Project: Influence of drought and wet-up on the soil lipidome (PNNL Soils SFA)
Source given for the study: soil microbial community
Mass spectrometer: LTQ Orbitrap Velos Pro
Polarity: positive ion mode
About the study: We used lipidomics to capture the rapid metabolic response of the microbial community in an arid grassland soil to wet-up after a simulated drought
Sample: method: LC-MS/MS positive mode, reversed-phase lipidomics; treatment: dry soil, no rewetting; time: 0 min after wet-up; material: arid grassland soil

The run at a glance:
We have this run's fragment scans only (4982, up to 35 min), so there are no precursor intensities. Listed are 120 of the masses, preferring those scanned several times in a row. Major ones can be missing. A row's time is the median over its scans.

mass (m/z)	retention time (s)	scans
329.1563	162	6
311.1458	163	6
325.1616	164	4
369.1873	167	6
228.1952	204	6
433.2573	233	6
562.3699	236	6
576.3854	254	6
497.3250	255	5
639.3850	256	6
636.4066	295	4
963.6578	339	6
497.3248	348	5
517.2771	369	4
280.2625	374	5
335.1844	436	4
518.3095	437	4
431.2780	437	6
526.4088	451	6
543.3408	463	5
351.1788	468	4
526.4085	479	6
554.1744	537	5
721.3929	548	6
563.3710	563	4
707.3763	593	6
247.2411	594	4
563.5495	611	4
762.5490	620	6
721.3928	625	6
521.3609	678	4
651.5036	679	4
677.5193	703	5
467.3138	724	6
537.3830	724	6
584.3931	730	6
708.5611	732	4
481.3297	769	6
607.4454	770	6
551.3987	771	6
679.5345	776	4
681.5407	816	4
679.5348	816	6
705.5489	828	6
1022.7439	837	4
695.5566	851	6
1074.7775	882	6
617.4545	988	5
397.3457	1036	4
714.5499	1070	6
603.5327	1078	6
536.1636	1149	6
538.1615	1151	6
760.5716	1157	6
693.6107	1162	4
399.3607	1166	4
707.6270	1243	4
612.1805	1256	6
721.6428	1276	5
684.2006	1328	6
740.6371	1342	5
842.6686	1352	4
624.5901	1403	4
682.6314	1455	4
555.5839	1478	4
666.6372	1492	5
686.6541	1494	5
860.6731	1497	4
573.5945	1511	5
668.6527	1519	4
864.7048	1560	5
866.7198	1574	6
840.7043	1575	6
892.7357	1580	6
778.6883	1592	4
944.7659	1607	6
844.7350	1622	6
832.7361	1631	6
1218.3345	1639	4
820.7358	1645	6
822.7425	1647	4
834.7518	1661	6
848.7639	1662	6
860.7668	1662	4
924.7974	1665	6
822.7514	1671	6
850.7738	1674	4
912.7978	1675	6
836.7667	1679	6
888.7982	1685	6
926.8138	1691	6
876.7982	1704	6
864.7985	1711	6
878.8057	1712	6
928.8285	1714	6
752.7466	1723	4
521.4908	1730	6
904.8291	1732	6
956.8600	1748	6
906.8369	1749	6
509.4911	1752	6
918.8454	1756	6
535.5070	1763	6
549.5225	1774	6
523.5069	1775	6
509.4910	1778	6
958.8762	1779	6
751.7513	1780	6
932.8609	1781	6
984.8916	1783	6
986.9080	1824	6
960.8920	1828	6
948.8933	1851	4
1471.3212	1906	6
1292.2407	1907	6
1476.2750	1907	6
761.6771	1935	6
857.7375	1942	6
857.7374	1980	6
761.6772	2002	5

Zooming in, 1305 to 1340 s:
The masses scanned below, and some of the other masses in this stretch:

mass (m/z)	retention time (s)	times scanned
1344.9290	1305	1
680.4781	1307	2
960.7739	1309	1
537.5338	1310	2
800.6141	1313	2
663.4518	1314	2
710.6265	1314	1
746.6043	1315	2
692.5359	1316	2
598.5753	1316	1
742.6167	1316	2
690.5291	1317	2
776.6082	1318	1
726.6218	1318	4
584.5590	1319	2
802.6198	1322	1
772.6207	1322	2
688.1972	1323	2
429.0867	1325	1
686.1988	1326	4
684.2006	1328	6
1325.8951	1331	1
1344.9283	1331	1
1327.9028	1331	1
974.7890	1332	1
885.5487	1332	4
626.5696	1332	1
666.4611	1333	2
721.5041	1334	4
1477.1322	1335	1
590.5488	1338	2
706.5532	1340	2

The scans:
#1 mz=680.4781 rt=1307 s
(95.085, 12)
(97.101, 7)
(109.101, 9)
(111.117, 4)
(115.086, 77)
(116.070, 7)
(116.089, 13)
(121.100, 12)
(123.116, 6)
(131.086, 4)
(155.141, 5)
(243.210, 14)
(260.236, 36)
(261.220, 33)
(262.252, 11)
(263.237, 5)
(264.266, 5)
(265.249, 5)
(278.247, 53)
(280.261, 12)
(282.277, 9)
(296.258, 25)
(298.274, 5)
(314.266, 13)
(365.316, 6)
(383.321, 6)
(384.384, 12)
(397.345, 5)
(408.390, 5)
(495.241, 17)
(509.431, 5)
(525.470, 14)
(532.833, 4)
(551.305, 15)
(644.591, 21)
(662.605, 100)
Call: Fragments with one fitting formula: 123.116 C9H15+, 121.100 C9H13+, 116.070 C5H10NO2+, 115.086 C5H11N2O+, 109.101 C8H13+, 97.101 C7H13+, 95.085 C7H11+.

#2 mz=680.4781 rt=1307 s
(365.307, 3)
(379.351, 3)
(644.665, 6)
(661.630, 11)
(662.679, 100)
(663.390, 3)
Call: Tentative composition C42H67NO4P+. This ion alone may not settle the call. Some main peaks are unassigned, so the spectrum may be mixed.

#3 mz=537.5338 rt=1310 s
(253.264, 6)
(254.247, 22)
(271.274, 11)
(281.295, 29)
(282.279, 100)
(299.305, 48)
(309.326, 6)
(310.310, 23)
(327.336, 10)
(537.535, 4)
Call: [M+H]+ of C34H68N2O2; a weak lead is N-[2-(hexadecanoylamino)ethyl]hexadecanamide, CCCCCCCCCCCCCCCC(=O)NCCNC(=O)CCCCCCCCCCCCCCC or something close to it. Class: Fatty Acyls.
Fragment ions: 253.264 = C16H33N2+; 254.247 = C16H32NO+; 271.274 = C16H35N2O+; 281.295 = C18H37N2+; 282.279 = C18H36NO+; 299.305 = C18H39N2O+; 309.326 = C20H41N2+; 310.310 = C20H40NO+; 327.336 = C20H43N2O+; 537.535 = precursor

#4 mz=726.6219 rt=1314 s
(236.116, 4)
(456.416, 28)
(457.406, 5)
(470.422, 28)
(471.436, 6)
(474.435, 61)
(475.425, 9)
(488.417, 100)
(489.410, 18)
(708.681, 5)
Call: The ion is C43H84NO7+. A better scan would help confirm this.

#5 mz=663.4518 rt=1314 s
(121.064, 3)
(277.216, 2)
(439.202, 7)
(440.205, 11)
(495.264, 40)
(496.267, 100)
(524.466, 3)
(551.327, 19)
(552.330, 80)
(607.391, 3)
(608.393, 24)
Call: The ion is C42H64O4P+. Some main peaks are unassigned, so the spectrum may be mixed.

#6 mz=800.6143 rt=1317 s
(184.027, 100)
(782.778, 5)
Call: Tentative composition C45H87NO8P+. Class: Glycerophospholipids. A better scan would help confirm this.
Fragment ions: 184.027 = C8H9O3P+•

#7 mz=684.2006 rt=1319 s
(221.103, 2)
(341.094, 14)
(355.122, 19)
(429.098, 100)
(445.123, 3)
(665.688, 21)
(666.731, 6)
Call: Reads as siloxane background ion. A better scan would help confirm this.

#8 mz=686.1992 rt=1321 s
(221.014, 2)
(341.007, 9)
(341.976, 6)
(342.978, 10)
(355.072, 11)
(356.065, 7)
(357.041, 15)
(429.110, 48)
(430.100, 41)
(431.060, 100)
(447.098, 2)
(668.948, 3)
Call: Reads as siloxane background ion. A better scan would help confirm this.

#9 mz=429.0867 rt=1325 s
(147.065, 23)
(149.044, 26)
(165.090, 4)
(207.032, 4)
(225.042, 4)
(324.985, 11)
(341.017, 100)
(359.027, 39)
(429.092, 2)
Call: Reads as siloxane background ion.

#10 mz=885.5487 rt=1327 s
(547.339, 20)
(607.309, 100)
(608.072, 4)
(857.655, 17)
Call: Tentative composition C55H73N4O6+. A better scan would help confirm this.

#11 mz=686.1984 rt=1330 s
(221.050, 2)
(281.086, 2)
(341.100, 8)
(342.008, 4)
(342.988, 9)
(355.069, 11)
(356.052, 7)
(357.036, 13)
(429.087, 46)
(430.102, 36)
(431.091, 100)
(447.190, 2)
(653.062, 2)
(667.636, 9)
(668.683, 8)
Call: Reads as siloxane background ion. A better scan would help confirm this.

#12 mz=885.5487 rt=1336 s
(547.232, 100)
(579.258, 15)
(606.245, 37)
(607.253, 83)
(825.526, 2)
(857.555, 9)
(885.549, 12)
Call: [M+H]+ of C55H72N4O6; a weak lead is Pheophytin-b, C=Cc1c(C)c2cc3nc(c4c5[nH]c(cc6nc(cc1[nH]2)C(C=O)=C6CC)c(C)c5C(=O)C4C(=O)OC)C(CCC(=O)OCC=C(C)CCCC(C)CCCC(C)CCCC(C)C)C3C or something close to it. Class: Tetrapyrroles and derivatives.
Fragment ions: 547.232 = C33H31N4O4+; 579.258 = C34H35N4O5+; 606.245 = C35H34N4O6+•; 607.253 = C35H35N4O6+; 857.555 = C54H73N4O5+ (CO lost); 885.549 = precursor

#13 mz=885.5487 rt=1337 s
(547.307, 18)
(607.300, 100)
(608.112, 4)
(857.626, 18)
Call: [M+H]+ of C55H72N4O6; a weak lead is Pheophytin-b, C=Cc1c(C)c2cc3nc(c4c5[nH]c(cc6nc(cc1[nH]2)C(C=O)=C6CC)c(C)c5C(=O)C4C(=O)OC)C(CCC(=O)OCC=C(C)CCCC(C)CCCC(C)CCCC(C)C)C3C or something close to it. Class: Tetrapyrroles and derivatives. A better scan would help confirm this.
Fragment ions: 607.300 = C37H41N3O5+•

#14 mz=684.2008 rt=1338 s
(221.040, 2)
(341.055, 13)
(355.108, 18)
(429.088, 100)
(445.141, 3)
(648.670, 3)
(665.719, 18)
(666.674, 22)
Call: Reads as siloxane background ion. A better scan would help confirm this.

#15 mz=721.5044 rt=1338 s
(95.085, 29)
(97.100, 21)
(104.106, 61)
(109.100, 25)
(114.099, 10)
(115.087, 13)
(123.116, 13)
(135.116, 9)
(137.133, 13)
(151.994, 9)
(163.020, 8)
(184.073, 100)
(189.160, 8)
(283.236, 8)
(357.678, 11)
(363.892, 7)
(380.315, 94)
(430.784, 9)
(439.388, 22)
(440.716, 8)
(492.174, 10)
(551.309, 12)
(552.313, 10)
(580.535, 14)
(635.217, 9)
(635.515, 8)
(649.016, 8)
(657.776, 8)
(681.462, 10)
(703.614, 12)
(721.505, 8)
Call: Fragments with one fitting formula: 135.116 C10H15+, 123.116 C9H15+, 109.100 C8H13+, 104.106 C5H14NO+, 97.100 C7H13+, 95.085 C7H11+.

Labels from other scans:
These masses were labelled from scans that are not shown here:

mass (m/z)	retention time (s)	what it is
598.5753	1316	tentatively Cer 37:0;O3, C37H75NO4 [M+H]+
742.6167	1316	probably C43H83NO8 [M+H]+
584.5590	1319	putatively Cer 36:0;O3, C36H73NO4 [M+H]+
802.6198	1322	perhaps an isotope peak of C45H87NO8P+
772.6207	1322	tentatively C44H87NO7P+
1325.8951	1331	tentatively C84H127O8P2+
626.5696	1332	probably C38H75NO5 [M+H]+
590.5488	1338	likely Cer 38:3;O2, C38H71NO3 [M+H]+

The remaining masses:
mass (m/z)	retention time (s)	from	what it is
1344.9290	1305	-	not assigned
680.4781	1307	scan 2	tentatively C42H67NO4P+ (the spectrum may be mixed)
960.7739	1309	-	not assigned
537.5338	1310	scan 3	tentatively N-[2-(hexadecanoylamino)ethyl]hexadecanamide or an isomer, C34H68N2O2 [M+H]+, usually a lab contaminant
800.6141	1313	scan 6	tentatively C45H87NO8P+
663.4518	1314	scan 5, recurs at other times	probably C42H64O4P+ (the spectrum may be mixed) (perhaps background, or a peak's tail)
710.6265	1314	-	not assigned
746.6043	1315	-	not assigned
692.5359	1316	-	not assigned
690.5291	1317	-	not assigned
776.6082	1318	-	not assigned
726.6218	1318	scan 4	probably C43H84NO7+
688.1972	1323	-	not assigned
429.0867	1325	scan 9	probably a siloxane background ion
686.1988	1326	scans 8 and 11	probably a siloxane background ion
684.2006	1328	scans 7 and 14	probably a siloxane background ion
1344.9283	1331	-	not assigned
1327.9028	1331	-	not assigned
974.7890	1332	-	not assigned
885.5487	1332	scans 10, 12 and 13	tentatively Pheophytin-b or an isomer, C55H72N4O6 [M+H]+
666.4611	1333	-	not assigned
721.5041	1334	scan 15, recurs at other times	not assigned (perhaps background, or a peak's tail)
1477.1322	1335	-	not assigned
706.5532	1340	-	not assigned